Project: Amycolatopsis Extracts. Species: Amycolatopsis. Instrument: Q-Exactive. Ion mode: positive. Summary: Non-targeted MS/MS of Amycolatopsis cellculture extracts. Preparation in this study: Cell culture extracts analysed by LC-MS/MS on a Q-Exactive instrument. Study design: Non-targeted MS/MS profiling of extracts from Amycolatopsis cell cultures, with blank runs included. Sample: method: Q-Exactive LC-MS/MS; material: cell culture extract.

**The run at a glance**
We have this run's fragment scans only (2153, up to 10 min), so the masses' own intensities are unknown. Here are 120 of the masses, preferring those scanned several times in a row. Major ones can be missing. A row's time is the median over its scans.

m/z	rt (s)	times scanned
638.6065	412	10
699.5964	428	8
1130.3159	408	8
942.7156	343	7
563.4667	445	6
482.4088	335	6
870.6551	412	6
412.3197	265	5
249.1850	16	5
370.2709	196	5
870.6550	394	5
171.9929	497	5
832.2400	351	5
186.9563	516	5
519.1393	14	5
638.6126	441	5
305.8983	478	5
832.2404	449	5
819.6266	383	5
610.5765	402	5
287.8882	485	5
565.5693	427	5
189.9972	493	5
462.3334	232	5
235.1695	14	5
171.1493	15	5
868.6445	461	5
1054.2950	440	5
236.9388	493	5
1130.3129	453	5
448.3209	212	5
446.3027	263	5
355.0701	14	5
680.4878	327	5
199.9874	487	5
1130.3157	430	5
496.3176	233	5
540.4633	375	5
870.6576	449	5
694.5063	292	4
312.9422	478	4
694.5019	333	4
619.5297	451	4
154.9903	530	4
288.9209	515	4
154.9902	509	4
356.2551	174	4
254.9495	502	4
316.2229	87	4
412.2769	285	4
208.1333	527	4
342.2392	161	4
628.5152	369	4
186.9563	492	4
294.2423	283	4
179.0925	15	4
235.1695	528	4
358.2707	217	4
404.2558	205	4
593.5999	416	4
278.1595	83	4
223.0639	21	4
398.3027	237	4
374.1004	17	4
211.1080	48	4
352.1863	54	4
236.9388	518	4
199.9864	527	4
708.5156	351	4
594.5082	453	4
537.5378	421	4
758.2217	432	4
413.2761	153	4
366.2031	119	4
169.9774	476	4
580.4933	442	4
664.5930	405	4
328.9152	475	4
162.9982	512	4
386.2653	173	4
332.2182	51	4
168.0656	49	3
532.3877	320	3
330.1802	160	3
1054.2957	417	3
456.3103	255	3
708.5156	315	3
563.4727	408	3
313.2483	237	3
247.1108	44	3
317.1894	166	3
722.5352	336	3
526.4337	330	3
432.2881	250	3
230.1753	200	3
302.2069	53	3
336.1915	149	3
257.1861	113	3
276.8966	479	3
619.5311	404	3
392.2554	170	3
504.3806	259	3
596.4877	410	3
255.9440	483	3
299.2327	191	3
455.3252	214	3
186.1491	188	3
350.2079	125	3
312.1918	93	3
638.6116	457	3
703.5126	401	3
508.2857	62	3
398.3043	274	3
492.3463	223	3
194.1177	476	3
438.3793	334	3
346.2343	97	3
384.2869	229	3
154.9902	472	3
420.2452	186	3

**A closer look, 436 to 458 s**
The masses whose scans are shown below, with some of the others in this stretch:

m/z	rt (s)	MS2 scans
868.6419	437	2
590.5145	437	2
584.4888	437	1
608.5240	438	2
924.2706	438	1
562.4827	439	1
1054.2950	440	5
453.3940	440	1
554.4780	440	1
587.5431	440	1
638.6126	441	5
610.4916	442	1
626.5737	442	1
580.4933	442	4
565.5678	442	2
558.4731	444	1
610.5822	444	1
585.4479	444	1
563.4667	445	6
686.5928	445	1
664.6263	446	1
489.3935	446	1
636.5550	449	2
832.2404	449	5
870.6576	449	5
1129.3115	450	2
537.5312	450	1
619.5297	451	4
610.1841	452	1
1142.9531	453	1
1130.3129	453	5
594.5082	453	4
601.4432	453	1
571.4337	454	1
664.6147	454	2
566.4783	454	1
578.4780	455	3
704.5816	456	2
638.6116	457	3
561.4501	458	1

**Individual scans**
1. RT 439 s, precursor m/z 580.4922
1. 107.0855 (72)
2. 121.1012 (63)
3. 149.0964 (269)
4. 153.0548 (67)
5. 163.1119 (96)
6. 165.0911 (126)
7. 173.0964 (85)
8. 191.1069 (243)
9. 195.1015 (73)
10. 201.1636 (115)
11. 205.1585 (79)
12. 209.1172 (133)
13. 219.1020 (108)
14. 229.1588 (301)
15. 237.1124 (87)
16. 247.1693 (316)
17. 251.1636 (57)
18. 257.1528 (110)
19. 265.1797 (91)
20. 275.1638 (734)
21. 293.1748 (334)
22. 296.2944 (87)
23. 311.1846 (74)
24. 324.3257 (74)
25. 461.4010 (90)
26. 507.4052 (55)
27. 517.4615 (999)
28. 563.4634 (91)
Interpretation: C35H66NO5+; most likely C35H62O5 as [M+NH4]+. No structure assigned. Confidence 0.95.
Fragment ions:
107.0855 C8H11+
121.1012 C9H13+
149.0964 C10H13O+
153.0548 C8H9O3+
163.1119 C11H15O+
165.0911 C10H13O2+
173.0964 C12H13O+
191.1069 C12H15O2+
195.1015 C11H15O3+
201.1636 C15H21+
205.1585 C14H21O+
209.1172 C12H17O3+
219.1020 C13H15O3+
229.1588 C16H21O+
237.1124 C13H17O4+
247.1693 C16H23O2+
251.1636 C15H23O3+
257.1528 C17H21O2+
265.1797 C16H25O3+
275.1638 C17H23O3+
293.1748 C17H25O4+
296.2944 C19H38NO+
311.1846 C17H27O5+
324.3257 C21H42NO+
461.4010 C30H53O3+
507.4052 C31H55O5+
517.4615 C34H61O3+

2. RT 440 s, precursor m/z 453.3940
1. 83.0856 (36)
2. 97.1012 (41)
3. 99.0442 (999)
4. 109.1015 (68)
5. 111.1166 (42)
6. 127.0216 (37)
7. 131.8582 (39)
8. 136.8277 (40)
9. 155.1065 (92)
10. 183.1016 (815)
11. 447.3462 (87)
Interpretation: Best ion formula, uncertain: C28H53O4+. Confidence 0.70.
Fragment ions:
97.1012 C7H13+
99.0442 C5H7O2+
109.1015 C8H13+
111.1166 C8H15+
155.1065 C9H15O2+
183.1016 C10H15O3+

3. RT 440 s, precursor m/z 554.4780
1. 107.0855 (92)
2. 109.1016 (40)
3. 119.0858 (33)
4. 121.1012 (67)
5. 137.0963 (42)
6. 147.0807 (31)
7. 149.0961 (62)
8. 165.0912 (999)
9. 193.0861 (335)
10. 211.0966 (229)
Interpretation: Composition C33H64NO5+; not identified further. Confidence 0.98.
Fragment ions:
107.0855 C8H11+
121.1012 C9H13+
137.0963 C9H13O+
149.0961 C10H13O+
165.0912 C10H13O2+
193.0861 C11H13O3+
211.0966 C11H15O4+

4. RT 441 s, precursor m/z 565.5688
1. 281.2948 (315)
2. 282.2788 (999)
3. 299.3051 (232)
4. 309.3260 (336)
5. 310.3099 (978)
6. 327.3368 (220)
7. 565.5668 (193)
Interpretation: [M+H]+ of C36H72N2O2; probably N-[2-(hexadecanoylamino)ethyl]octadecanamide, CCCCCCCCCCCCCCCCCC(=O)NCCNC(=O)CCCCCCCCCCCCCCC or a near isomer. Confidence 0.73.
Fragment ions:
281.2948 C18H37N2+
282.2788 C18H36NO+
299.3051 C18H39N2O+
309.3260 C20H41N2+
310.3099 C20H40NO+
327.3368 C20H43N2O+
565.5668 C36H73N2O2+ (precursor)

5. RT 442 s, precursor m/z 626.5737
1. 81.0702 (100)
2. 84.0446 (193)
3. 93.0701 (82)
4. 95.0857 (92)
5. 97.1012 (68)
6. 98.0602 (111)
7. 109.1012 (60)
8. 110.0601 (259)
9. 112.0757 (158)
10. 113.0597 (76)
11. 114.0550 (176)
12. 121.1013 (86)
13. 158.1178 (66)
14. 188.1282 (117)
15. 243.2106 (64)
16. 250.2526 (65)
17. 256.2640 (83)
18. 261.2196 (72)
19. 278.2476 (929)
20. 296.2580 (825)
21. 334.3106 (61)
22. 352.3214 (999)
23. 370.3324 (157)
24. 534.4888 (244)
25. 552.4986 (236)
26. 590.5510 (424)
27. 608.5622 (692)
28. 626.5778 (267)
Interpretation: Probably Cer 38:1;O4, C38H75NO5, as [M+H]+. Confidence 0.75.
Fragment ions:
81.0702 C6H9+
84.0446 C4H6NO+
93.0701 C7H9+
95.0857 C7H11+
97.1012 C7H13+
98.0602 C5H8NO+
109.1012 C8H13+
110.0601 C6H8NO+
112.0757 C6H10NO+
113.0597 C6H9O2+
114.0550 C5H8NO2+
121.1013 C9H13+
158.1178 C8H16NO2+
188.1282 C9H18NO3+
243.2106 C18H27+
250.2526 C17H32N+
256.2640 C16H34NO+
278.2476 C18H32NO+
296.2580 C18H34NO2+
334.3106 C22H40NO+
352.3214 C22H42NO2+
370.3324 C22H44NO3+
552.4986 C34H66NO4+
590.5510 C38H72NO3+
608.5622 C38H74NO4+
626.5778 C38H76NO5+ (precursor)

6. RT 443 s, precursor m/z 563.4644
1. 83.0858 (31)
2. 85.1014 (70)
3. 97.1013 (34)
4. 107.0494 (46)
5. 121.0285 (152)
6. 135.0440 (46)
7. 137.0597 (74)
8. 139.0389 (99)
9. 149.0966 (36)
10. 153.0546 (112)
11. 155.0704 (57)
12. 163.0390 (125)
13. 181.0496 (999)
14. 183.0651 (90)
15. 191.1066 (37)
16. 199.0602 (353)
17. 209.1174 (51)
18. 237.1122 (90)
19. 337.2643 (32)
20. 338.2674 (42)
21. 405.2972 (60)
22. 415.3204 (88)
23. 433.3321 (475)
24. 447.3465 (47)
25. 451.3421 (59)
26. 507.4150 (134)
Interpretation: Elutes with scan 1, and the two masses fit one molecule, C35H62O5, as [M+NH4]+ there and [M+H]+ here. That would make the ion C35H63O5+.
Fragment ions:
85.1014 C6H13+
107.0494 C7H7O+
121.0285 C7H5O2+
135.0440 C8H7O2+
137.0597 C8H9O2+
139.0389 C7H7O3+
153.0546 C8H9O3+
155.0704 C8H11O3+
163.0390 C9H7O3+
181.0496 C9H9O4+
183.0651 C9H11O4+
199.0602 C9H11O5+
209.1174 C12H17O3+
237.1122 C13H17O4+
433.3321 C27H45O4+
447.3465 C28H47O4+
451.3421 C27H47O5+

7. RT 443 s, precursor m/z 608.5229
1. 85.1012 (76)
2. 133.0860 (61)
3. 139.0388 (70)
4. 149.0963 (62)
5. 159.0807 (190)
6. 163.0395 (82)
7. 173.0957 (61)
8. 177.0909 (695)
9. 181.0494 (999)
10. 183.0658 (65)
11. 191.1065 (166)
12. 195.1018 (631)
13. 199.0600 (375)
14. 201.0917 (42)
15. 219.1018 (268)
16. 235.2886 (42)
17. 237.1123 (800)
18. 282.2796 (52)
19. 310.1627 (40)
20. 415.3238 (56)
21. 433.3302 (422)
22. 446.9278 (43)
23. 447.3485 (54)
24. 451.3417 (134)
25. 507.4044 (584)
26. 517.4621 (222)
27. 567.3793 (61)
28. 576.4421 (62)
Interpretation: C37H70NO5+; most likely C37H66O5 as [M+NH4]+. No structure assigned. Confidence 0.89.
Fragment ions:
85.1012 C6H13+
139.0388 C7H7O3+
149.0963 C10H13O+
159.0807 C11H11O+
163.0395 C9H7O3+
173.0957 C12H13O+
177.0909 C11H13O2+
181.0494 C9H9O4+
183.0658 C9H11O4+
191.1065 C12H15O2+
195.1018 C11H15O3+
199.0600 C9H11O5+
201.0917 C13H13O2+
219.1018 C13H15O3+
237.1123 C13H17O4+
282.2796 C18H36NO+
451.3417 C27H47O5+
507.4044 C31H55O5+
517.4621 C34H61O3+

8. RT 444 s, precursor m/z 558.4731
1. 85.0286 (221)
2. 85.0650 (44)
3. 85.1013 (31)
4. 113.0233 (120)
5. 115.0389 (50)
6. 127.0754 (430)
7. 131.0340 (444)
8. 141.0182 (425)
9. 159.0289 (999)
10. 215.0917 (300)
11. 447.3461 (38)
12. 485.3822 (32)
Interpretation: C32H64NO6+; most likely C32H60O6 as [M+NH4]+. No structure assigned. Confidence 0.99.
Fragment ions:
85.0286 C4H5O2+
85.0650 C5H9O+
113.0233 C5H5O3+
115.0389 C5H7O3+
127.0754 C7H11O2+
131.0340 C5H7O4+
141.0182 C6H5O4+
159.0289 C6H7O5+
215.0917 C10H15O5+

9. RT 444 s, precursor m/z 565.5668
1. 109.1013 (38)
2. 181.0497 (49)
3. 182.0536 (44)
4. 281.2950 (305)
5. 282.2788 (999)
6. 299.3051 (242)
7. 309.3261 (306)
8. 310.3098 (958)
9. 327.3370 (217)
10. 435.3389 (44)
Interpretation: [M+H]+ of C36H72N2O2; probably N-[2-(hexadecanoylamino)ethyl]octadecanamide, CCCCCCCCCCCCCCCCCC(=O)NCCNC(=O)CCCCCCCCCCCCCCC or a near isomer. Confidence 0.73. Likely class: Fatty Acyls.
Fragment ions:
281.2950 C18H37N2+
282.2788 C18H36NO+
299.3051 C18H39N2O+
309.3261 C20H41N2+
310.3098 C20H40NO+
327.3370 C20H43N2O+

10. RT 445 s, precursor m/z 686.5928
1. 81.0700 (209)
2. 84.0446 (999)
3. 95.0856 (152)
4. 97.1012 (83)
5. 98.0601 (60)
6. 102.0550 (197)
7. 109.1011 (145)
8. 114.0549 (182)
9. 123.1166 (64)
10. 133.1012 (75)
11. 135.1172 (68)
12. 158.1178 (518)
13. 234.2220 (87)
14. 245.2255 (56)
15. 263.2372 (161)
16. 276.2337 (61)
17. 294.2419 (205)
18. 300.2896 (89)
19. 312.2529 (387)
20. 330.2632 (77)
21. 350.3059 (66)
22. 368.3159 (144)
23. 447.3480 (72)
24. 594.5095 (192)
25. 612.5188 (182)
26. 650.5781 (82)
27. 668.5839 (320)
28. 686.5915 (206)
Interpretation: Best ion formula, uncertain: C40H80NO7+. Confidence 0.84.
Fragment ions:
81.0700 C6H9+
95.0856 C7H11+
97.1012 C7H13+
109.1011 C8H13+
123.1166 C9H15+
133.1012 C10H13+
135.1172 C10H15+
158.1178 C8H16NO2+
234.2220 C16H28N+
245.2255 C18H29+
263.2372 C18H31O+
276.2337 C18H30NO+
294.2419 C18H32NO2+
300.2896 C18H38NO2+
312.2529 C18H34NO3+
330.2632 C18H36NO4+
350.3059 C22H40NO2+
368.3159 C22H42NO3+
612.5188 C36H70NO6+
668.5839 C40H78NO6+
686.5915 C40H80NO7+ (precursor)

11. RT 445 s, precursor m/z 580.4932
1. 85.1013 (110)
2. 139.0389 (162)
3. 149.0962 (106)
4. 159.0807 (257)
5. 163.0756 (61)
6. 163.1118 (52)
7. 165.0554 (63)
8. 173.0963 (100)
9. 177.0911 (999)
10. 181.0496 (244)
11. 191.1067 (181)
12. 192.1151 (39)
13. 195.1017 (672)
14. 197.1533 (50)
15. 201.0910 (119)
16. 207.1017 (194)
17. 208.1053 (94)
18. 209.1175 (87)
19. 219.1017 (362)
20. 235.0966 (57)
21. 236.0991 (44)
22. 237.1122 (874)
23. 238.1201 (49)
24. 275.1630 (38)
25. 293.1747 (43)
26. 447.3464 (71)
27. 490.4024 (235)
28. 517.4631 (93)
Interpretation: Best ion formula, uncertain: C35H66NO5+. Confidence 0.65.
Fragment ions:
85.1013 C6H13+
139.0389 C7H7O3+
149.0962 C10H13O+
159.0807 C11H11O+
163.0756 C10H11O2+
163.1118 C11H15O+
165.0554 C9H9O3+
173.0963 C12H13O+
177.0911 C11H13O2+
181.0496 C9H9O4+
191.1067 C12H15O2+
195.1017 C11H15O3+
197.1533 C12H21O2+
201.0910 C13H13O2+
207.1017 C12H15O3+
209.1175 C12H17O3+
219.1017 C13H15O3+
235.0966 C13H15O4+
237.1122 C13H17O4+
293.1747 C17H25O4+
490.4024 C31H54O4+•
517.4631 C34H61O3+

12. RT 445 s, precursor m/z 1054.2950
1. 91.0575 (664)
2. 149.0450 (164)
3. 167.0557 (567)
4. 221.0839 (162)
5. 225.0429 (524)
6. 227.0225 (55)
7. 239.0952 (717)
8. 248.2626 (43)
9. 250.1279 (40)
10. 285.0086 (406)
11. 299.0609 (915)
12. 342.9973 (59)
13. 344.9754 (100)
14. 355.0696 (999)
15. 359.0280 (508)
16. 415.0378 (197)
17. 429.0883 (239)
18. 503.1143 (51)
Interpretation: Reads as siloxane background ion. Confidence 0.95.

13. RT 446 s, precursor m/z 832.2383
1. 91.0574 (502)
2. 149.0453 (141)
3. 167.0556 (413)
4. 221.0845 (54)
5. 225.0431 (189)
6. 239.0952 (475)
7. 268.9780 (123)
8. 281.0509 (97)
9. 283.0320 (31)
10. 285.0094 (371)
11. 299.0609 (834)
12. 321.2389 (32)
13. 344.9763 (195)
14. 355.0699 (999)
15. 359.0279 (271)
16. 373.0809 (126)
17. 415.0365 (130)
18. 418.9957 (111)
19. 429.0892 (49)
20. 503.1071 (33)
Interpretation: Reads as siloxane background ion. Confidence 0.95.

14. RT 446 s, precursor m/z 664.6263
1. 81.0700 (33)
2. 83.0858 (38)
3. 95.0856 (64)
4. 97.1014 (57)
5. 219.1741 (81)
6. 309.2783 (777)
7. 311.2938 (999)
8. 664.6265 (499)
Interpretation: C42H82NO4+; most likely C42H82NO4 as [M]+. No structure assigned. Confidence 0.95.
Ranked candidates for C42H82NO4 [M]+:
CCCCCCCCC=CCCCCCCCC(=O)OCC[N+](C)(C)CCOC(=O)CCCCCCCCCCCCCCCCC (in silico) 21%
other 79%
Fragment ions:
95.0856 C7H11+
97.1014 C7H13+
219.1741 C15H23O+
309.2783 C20H37O2+
311.2938 C20H39O2+
664.6265 C42H82NO4+ (precursor)

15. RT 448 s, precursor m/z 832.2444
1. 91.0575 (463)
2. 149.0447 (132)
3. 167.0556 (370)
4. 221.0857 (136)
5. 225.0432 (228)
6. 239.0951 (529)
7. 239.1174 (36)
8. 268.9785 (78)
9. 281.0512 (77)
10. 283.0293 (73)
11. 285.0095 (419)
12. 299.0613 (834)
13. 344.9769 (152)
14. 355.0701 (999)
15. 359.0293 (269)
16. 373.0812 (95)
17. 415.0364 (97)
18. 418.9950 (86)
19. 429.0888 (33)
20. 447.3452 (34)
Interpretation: Reads as siloxane background ion. Confidence 0.95.

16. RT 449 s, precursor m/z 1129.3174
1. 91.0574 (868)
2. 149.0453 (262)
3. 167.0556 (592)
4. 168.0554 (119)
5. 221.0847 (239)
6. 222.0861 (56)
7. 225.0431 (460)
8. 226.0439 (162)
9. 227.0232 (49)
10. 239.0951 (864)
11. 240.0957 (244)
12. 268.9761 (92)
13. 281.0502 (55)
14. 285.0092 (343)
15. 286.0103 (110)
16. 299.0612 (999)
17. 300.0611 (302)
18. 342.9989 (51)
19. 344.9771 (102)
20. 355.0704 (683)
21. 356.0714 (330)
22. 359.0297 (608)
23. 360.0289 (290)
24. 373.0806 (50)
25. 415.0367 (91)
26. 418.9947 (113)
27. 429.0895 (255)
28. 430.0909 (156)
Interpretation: Reads as siloxane background ion. Confidence 0.95.

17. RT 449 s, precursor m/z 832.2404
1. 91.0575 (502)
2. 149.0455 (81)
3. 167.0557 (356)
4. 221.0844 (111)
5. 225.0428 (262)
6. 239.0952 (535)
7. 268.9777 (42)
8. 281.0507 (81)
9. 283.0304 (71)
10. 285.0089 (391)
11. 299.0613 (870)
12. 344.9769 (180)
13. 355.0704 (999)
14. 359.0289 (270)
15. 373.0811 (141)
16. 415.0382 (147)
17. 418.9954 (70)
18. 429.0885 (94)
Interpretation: Reads as siloxane background ion. Confidence 0.95.

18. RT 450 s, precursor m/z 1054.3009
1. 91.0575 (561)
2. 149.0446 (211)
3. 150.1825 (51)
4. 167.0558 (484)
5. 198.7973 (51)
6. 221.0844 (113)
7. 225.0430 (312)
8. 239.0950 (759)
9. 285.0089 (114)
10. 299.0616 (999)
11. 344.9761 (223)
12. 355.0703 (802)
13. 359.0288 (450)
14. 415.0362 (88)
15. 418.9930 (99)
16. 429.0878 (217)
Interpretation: Reads as siloxane background ion. Confidence 0.95.

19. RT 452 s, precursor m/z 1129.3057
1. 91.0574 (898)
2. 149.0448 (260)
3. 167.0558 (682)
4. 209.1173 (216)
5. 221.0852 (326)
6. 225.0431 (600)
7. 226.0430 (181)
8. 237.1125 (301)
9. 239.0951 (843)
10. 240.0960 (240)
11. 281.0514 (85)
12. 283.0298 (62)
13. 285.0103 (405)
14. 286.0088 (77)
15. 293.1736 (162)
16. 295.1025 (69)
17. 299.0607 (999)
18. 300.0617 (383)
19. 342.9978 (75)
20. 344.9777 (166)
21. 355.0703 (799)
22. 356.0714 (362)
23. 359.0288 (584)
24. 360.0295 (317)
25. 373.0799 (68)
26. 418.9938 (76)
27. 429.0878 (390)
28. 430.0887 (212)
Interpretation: Reads as siloxane background ion. Confidence 0.95.

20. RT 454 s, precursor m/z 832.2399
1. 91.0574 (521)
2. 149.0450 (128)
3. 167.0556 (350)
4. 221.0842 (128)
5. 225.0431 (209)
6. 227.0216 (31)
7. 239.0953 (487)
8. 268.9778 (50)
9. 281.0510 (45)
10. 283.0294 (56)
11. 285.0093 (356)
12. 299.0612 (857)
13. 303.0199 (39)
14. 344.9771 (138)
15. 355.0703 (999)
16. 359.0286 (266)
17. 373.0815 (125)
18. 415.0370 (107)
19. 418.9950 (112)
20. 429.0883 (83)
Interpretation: Reads as siloxane background ion. Confidence 0.95.

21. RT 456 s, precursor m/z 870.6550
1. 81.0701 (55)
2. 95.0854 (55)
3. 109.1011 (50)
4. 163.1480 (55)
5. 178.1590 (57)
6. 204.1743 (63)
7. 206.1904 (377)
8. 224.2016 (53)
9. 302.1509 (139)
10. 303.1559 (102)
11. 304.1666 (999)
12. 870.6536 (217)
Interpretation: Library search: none. No formula scored well. Low-mass fragments fit 163.1480 C12H19+, 109.1011 C8H13+, 95.0854 C7H11+, 81.0701 C6H9+.

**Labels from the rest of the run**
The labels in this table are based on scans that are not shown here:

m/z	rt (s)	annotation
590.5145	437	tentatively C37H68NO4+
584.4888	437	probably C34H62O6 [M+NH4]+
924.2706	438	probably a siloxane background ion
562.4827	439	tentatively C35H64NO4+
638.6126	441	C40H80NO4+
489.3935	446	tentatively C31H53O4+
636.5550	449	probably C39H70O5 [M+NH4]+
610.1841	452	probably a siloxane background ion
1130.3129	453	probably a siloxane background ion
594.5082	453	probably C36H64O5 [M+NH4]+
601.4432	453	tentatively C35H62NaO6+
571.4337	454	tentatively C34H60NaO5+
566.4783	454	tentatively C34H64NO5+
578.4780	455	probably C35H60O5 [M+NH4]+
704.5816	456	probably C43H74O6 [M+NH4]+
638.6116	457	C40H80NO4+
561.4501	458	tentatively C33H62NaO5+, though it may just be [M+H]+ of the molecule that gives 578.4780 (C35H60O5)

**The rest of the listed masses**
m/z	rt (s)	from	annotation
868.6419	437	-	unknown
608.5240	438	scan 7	probably C37H66O5 [M+NH4]+
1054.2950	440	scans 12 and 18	probably a siloxane background ion
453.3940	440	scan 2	tentatively C28H53O4+
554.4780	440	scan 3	C33H64NO5+
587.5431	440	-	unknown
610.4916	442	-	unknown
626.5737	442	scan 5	likely Cer 38:1;O4, C38H75NO5 [M+H]+
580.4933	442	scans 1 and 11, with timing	probably [M+NH4]+ of the molecule that gives 563.4667 (C35H62O5)
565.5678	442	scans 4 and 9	likely N-[2-(hexadecanoylamino)ethyl]octadecanamide or an isomer, C36H72N2O2 [M+H]+, usually a lab contaminant
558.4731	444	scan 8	probably C32H60O6 [M+NH4]+
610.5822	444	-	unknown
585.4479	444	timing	probably [M+Na]+ of the molecule that gives 563.4667 (C35H62O5)
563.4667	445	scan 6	probably C35H62O5 [M+H]+
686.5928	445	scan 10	tentatively C40H80NO7+
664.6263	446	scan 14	probably C42H82NO4 [M]+
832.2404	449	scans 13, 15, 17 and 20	probably a siloxane background ion
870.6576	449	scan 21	unknown
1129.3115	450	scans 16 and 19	probably a siloxane background ion
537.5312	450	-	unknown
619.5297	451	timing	probably [M+H]+ of the molecule that gives 636.5550 (C39H70O5)
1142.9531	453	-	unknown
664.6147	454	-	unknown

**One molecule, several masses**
- At 445 s, 3 masses probably come from one molecule, C35H62O5: 563.4667 [M+H]+, 585.4479 [M+Na]+ and 580.4933 [M+NH4]+.
- At 449 s, 2 masses probably come from one molecule, C39H70O5: 636.5550 [M+NH4]+ and 619.5297 [M+H]+.